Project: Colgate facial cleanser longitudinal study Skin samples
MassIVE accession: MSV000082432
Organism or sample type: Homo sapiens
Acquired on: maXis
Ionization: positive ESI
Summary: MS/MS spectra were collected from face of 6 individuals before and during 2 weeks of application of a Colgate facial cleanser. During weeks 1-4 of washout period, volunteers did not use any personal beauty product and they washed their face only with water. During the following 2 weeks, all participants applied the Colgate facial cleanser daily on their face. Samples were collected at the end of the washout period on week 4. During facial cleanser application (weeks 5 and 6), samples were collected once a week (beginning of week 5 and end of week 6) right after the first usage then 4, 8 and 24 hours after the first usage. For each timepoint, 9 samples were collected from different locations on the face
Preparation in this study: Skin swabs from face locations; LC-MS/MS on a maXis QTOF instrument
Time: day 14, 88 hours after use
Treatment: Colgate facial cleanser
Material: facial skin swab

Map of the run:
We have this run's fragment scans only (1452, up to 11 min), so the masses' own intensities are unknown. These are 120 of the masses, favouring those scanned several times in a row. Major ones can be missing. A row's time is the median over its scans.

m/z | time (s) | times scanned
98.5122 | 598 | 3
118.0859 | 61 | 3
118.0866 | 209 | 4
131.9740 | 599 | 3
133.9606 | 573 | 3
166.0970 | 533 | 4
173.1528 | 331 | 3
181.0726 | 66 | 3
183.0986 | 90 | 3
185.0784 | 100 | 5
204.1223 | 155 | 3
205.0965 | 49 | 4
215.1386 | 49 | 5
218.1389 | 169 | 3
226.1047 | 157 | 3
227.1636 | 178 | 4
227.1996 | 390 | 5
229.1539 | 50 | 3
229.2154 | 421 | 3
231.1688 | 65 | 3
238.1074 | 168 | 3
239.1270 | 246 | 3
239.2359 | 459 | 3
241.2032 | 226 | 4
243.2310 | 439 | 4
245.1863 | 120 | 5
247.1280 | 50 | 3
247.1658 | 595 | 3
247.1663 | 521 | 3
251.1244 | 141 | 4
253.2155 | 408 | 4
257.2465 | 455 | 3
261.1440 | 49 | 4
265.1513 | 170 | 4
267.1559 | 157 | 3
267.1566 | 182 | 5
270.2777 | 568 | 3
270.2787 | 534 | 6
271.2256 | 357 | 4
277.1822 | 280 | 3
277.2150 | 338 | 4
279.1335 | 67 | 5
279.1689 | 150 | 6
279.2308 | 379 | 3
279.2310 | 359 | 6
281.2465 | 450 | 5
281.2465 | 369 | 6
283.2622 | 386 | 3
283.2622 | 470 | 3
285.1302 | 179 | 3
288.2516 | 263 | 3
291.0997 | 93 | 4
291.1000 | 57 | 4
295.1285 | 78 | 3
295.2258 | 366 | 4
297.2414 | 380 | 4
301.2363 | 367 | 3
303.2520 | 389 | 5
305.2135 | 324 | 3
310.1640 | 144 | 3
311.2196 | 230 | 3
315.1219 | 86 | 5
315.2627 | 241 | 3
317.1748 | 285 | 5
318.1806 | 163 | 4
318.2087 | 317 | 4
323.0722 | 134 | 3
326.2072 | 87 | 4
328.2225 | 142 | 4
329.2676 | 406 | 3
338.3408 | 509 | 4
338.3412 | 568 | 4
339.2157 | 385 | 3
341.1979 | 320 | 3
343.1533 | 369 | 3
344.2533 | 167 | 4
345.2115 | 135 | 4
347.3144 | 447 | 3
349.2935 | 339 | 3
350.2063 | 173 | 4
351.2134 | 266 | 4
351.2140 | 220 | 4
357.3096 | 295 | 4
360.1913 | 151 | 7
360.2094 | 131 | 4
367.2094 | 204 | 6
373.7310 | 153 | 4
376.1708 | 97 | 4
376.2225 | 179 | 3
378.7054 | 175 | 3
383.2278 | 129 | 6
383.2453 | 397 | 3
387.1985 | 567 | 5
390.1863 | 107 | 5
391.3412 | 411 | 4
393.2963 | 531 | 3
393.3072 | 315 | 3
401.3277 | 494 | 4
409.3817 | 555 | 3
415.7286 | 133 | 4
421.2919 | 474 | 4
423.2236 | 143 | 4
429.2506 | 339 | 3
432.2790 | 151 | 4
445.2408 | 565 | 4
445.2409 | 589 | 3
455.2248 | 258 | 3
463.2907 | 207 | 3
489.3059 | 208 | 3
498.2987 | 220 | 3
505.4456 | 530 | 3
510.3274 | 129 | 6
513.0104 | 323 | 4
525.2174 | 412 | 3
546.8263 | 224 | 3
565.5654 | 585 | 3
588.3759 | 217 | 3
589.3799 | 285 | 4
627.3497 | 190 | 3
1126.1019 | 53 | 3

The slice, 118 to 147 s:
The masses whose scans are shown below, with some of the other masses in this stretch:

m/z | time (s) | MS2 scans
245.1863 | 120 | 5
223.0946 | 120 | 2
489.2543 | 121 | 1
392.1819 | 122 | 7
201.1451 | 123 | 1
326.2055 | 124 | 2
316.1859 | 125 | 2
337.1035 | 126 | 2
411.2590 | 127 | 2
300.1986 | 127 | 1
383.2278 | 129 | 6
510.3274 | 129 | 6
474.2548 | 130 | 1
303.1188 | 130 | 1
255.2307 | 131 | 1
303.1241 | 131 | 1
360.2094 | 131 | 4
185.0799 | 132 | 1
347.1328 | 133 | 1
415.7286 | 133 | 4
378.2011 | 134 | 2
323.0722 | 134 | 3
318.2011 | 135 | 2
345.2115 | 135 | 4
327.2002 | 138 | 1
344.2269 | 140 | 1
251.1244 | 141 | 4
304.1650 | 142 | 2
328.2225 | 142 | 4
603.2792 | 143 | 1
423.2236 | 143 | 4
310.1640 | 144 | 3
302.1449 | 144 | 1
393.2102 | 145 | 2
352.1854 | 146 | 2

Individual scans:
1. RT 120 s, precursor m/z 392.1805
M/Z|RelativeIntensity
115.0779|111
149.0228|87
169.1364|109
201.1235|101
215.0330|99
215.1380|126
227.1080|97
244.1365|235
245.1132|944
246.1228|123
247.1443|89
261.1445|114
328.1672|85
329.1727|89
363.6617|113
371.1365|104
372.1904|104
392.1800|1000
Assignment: Neutral losses: C6H10O4 to 246.1228.

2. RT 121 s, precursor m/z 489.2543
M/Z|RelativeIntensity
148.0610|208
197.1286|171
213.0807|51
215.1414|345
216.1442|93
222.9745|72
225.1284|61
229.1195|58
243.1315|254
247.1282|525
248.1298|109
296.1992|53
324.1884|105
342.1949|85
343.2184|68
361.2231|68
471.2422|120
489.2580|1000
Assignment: Ion formula probably C21H37N4O9+.
Peaks:
- 489.2580 C21H37N4O9+ precursor
- 471.2422 C21H35N4O8+ loss of H2O
- 343.2184 C12H31N4O7+
- 296.1992 C20H26NO+
- 247.1282 C10H19N2O5+
- 229.1195 C10H17N2O4+
- 225.1284 C16H17O+
- 197.1286 C10H17N2O2+
- 148.0610 C5H10NO4+

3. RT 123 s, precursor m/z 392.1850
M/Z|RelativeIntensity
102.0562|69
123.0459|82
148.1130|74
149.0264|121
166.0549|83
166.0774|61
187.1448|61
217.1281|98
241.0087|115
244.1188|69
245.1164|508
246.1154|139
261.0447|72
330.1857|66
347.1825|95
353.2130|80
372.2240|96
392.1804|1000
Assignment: Low-mass fragments fit 148.1130 C10H14N+.

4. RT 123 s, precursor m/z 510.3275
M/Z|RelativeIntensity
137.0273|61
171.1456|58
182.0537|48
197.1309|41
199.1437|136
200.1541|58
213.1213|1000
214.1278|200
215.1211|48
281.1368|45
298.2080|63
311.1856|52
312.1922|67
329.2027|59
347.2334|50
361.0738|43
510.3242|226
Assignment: [M+H]+ of C25H43N5O6; probably CC(C)C(N)C(=O)NC(C(=O)NC(C(=O)N1CCCC1C(=O)N1CCCC1C(=O)O)C(C)C)C(C)C or a near isomer. Likely class: Polypeptides.
Peaks:
- 510.3242 C25H44N5O6+ precursor
- 347.2334 C20H31N2O3+
- 312.1922 C15H26N3O4+
- 311.1856 C17H27O5+
- 298.2080 C10H28N5O5+
- 281.1368 C15H21O5+
- 214.1278 C8H16N5O2+
- 199.1437 C10H19N2O2+
- 197.1309 C15H17+

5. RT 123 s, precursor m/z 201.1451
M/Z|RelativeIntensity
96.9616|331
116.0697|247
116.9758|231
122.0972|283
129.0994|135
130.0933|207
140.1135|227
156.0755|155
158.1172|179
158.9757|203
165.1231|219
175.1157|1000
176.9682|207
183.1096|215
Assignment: Neutral losses: 2 H2O to 165.1231.

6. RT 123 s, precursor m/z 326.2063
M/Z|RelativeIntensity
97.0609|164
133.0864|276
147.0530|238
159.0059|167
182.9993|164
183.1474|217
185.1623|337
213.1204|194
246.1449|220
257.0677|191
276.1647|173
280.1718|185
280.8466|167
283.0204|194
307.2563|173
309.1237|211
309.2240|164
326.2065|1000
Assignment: Ion formula probably C16H28N3O4+. This spectrum alone may not be enough to confirm it.

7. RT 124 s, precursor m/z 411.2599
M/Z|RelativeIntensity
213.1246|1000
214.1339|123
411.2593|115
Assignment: [M+H]+ of C20H34N4O5; probably CC(C)C(N)C(=O)NC(C(=O)N1CCCC1C(=O)N1CCCC1C(=O)O)C(C)C or a near isomer.
Peaks:
- 411.2593 C20H35N4O5+ precursor
- 214.1339 C13H16N3+
- 213.1246 C10H17N2O3+

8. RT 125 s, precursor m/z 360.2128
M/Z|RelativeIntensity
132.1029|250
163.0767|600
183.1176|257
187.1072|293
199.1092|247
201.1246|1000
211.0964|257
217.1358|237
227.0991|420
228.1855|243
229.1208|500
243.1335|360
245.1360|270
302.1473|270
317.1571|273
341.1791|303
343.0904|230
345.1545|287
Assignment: Ion formula probably C16H30N3O6+. This spectrum alone may not be enough to confirm it.

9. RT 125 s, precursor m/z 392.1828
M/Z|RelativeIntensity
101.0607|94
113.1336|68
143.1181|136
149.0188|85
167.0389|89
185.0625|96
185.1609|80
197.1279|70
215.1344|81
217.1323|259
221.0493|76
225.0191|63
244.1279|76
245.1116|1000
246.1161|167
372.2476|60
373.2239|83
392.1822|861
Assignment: Low-mass fragments fit 113.1336 C8H17+, 101.0607 C5H9O2+.

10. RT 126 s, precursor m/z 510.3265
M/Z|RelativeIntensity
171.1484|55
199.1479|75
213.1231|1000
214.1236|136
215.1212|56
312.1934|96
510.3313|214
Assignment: [M+H]+ of C25H43N5O6; probably CC(C)C(N)C(=O)NC(C(=O)NC(C(=O)N1CCCC1C(=O)N1CCCC1C(=O)O)C(C)C)C(C)C or a near isomer. Likely class: Polypeptides.
Peaks:
- 510.3313 C25H44N5O6+ precursor
- 213.1231 C10H17N2O3+
- 199.1479 C15H19+
- 171.1484 C9H19N2O+

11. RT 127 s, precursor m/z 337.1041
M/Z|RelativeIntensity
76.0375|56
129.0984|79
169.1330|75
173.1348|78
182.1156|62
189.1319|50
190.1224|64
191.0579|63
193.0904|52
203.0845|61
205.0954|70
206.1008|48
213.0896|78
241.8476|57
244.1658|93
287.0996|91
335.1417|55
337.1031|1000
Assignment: Ion formula probably C18H18NaO5+. Another ion of the same compound would help confirm this.

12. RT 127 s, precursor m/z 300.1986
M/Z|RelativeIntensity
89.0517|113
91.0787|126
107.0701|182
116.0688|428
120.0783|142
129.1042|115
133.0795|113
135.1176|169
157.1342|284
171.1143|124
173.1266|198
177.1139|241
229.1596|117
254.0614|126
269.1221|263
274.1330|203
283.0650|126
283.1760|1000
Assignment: Ion formula probably C12H30NO7+. A better scan would help confirm this.

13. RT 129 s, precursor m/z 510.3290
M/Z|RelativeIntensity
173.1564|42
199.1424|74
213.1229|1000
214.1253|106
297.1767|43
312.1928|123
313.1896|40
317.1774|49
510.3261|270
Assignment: Ion formula probably C25H44N5O6+.
Peaks:
- 510.3261 C25H44N5O6+ precursor
- 297.1767 C10H25N4O6+
- 213.1229 C10H17N2O3+
Possible structures for C25H43N5O6 [M+H]+ (probability):
- CC(C)CC(N)C(=O)NC(C)C(=O)NC(CC(C)C)C(=O)N1CCCC1C(=O)N1CCCC1C(=O)O (9%)
- CC(C)C(N)C(=O)NC(C(=O)NC(C(=O)N1CCCC1C(=O)N1CCCC1C(=O)O)C(C)C)C(C)C (8%)
- CC(C)CC(N)C(=O)NC(CC(C)C)C(=O)NC(C)C(=O)N1CCCC1C(=O)N1CCCC1C(=O)O (in silico) (5%)
- CCC(C)C(NC(=O)C(C)N)C(=O)NC(CC(C)C)C(=O)N1CCCC1C(=O)N1CCCC1C(=O)O (4%)
- other (74%)

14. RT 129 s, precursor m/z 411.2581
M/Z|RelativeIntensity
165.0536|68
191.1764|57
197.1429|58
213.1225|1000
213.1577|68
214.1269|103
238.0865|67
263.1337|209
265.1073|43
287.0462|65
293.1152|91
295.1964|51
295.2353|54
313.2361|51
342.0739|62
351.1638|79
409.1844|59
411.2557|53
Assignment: Tentatively CC(C)C(N)C(=O)NC(C(=O)N1CCCC1C(=O)N1CCCC1C(=O)O)C(C)C or a related isomer (C20H34N4O5, [M+H]+). A better scan would help confirm this.
Peaks:
- 411.2557 C20H35N4O5+ precursor
- 295.1964 C11H27N4O5+
- 265.1073 C14H17O5+
- 263.1337 C9H19N4O5+
- 213.1577 C11H21N2O2+
- 213.1225 C10H17N2O3+
- 191.1764 C9H23N2O2+
- 165.0536 C9H9O3+

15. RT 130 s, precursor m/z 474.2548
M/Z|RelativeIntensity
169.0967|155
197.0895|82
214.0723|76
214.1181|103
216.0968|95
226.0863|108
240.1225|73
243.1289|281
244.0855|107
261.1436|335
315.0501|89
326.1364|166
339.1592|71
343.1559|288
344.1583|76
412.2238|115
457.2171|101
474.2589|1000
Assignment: Ion formula probably C20H36N5O8+.
Peaks:
- 474.2589 C20H36N5O8+ precursor
- 261.1436 C11H21N2O5+
- 244.0855 C16H10N3+
- 243.1289 C6H19N4O6+
- 226.0863 C14H12NO2+
- 216.0968 C8H14N3O4+
- 214.1181 C9H16N3O3+
- 169.0967 C8H13N2O2+

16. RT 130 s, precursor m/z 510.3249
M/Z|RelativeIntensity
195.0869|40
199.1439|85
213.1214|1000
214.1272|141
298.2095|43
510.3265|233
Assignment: [M+H]+ of C25H43N5O6; probably CC(C)C(N)C(=O)NC(C(=O)NC(C(=O)N1CCCC1C(=O)N1CCCC1C(=O)O)C(C)C)C(C)C or a near isomer. Likely class: Polypeptides.
Peaks:
- 510.3265 C25H44N5O6+ precursor
- 298.2095 C10H28N5O5+
- 199.1439 C10H19N2O2+

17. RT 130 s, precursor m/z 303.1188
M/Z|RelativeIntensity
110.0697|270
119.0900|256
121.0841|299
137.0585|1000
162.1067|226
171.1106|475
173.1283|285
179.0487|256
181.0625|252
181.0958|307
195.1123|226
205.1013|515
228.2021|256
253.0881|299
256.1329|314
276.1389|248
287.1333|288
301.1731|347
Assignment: Ion formula probably C15H20NaO5+. A better scan would help confirm this.

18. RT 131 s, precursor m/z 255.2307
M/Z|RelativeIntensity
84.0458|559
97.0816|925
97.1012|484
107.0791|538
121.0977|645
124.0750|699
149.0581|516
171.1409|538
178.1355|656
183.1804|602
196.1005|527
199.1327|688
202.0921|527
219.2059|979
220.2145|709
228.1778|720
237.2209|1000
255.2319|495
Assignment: Ion formula C16H31O2+; adduct and structure open. Much of the strong signal is not assigned to this ion.

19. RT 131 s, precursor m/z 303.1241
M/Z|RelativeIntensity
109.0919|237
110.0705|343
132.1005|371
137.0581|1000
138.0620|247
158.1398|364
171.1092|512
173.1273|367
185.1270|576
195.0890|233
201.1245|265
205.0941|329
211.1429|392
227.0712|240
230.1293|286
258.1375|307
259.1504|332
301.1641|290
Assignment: Ion formula C17H19O5+; adduct and structure open. A better scan would help confirm this. Much of the strong signal is not assigned to this ion.

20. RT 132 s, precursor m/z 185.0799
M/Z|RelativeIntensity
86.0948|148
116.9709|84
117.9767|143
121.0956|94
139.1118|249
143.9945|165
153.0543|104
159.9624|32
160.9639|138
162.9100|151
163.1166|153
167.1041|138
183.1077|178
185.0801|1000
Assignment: Neutral losses: CH4O to 153.0543. Low-mass fragments fit 121.0956 C4H13N2O2+.

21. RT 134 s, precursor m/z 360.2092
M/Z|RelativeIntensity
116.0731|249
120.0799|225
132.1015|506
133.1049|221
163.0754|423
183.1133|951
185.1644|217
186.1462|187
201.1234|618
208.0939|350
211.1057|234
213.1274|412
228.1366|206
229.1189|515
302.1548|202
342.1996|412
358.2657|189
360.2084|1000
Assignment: Neutral losses: H2O to 342.1996. Candidate ion formulas, none certain: C16H30N3O6+, score 0.16.

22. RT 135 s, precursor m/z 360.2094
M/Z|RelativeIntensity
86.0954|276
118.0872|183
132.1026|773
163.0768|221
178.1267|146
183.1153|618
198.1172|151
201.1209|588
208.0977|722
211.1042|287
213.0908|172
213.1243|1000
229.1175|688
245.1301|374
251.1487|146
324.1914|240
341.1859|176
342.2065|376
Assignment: Low-mass fragments fit 132.1026 C6H14NO2+, 118.0872 C5H12NO2+, 86.0954 C5H12N+.

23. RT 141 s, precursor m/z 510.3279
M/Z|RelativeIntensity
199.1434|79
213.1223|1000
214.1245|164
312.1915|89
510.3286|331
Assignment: [M+H]+ of C25H43N5O6; probably CC(C)C(N)C(=O)NC(C(=O)NC(C(=O)N1CCCC1C(=O)N1CCCC1C(=O)O)C(C)C)C(C)C or a near isomer. Likely class: Polypeptides.
Peaks:
- 510.3286 C25H44N5O6+ precursor
- 312.1915 C15H26N3O4+
- 213.1223 C10H17N2O3+
- 199.1434 C10H19N2O2+

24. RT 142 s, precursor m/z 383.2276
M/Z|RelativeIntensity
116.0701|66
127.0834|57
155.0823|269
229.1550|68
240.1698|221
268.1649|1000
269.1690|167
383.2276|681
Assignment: Likely formula C18H30N4O5 ([M+H]+, ion C18H31N4O5+). Likely class: Polypeptides.
Peaks:
- 383.2276 C18H31N4O5+ precursor
- 268.1649 C13H22N3O3+
- 240.1698 C12H22N3O2+
- 229.1550 C11H21N2O3+
- 155.0823 C7H11N2O2+
- 116.0701 C5H10NO2+
Possible structures for C18H30N4O5 [M+H]+ (probability):
- CCC(C)C(NC(=O)C1CCCN1C(=O)CN)C(=O)N1CCCC1C(=O)O (15%)
- CC(C)CC(NC(=O)C1CCCN1C(=O)CN)C(=O)N1CCCC1C(=O)O (in silico) (4%)
- other (81%)

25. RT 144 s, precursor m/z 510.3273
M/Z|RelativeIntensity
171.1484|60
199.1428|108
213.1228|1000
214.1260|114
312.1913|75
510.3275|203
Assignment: [M+H]+ of C25H43N5O6; probably CC(C)C(N)C(=O)NC(C(=O)NC(C(=O)N1CCCC1C(=O)N1CCCC1C(=O)O)C(C)C)C(C)C or a near isomer. Likely class: Polypeptides.
Peaks:
- 510.3275 C25H44N5O6+ precursor
- 312.1913 C15H26N3O4+
- 213.1228 C10H17N2O3+
- 199.1428 C10H19N2O2+
- 171.1484 C9H19N2O+

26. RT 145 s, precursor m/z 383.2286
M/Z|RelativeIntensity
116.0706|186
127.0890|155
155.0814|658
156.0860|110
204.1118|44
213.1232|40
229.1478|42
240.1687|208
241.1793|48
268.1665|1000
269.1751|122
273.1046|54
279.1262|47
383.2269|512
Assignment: Likely formula C18H30N4O5 ([M+H]+, ion C18H31N4O5+). Likely class: Polypeptides.
Peaks:
- 383.2269 C18H31N4O5+ precursor
- 241.1793 C14H25O3+
- 240.1687 C12H22N3O2+
- 213.1232 C10H17N2O3+
- 204.1118 C11H14N3O+
- 155.0814 C7H11N2O2+
- 116.0706 C5H10NO2+
Possible structures for C18H30N4O5 [M+H]+ (probability):
- CCC(C)C(NC(=O)C1CCCN1C(=O)CN)C(=O)N1CCCC1C(=O)O (15%)
- CC(C)CC(NC(=O)C1CCCN1C(=O)CN)C(=O)N1CCCC1C(=O)O (in silico) (4%)
- other (81%)

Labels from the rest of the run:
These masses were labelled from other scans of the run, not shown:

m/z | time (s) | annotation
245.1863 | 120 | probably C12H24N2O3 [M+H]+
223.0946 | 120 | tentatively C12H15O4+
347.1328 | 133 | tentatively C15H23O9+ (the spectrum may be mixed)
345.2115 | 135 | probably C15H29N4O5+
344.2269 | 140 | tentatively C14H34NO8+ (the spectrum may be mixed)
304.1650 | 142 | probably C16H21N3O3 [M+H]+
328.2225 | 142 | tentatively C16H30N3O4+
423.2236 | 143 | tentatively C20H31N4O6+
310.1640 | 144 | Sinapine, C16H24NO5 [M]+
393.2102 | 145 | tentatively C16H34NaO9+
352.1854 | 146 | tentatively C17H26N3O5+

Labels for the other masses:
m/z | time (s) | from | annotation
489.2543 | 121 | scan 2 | tentatively C21H37N4O9+
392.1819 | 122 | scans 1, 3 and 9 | unknown
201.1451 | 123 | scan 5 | unknown
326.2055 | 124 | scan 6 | tentatively C16H28N3O4+
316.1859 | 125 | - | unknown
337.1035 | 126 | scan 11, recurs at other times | tentatively C18H18NaO5+ (perhaps background, or a peak's tail)
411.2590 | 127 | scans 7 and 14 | likely CC(C)C(N)C(=O)NC(C(=O)N1CCCC1C(=O)N1CCCC1C(=O)O)C(C)C or an isomer, C20H34N4O5 [M+H]+
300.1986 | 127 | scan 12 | tentatively C12H30NO7+
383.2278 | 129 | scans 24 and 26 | probably C18H30N4O5 [M+H]+
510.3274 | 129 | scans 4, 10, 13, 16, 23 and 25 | likely CC(C)C(N)C(=O)NC(C(=O)NC(C(=O)N1CCCC1C(=O)N1CCCC1C(=O)O)C(C)C)C(C)C or an isomer, C25H43N5O6 [M+H]+
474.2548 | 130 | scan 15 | tentatively C20H36N5O8+
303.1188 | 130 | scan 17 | tentatively C15H20NaO5+
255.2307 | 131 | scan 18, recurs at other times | probably C16H31O2+ (the spectrum may be mixed) (perhaps background, or a peak's tail)
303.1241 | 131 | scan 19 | probably C17H19O5+ (the spectrum may be mixed)
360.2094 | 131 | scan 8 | tentatively C16H30N3O6+
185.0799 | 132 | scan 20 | unknown
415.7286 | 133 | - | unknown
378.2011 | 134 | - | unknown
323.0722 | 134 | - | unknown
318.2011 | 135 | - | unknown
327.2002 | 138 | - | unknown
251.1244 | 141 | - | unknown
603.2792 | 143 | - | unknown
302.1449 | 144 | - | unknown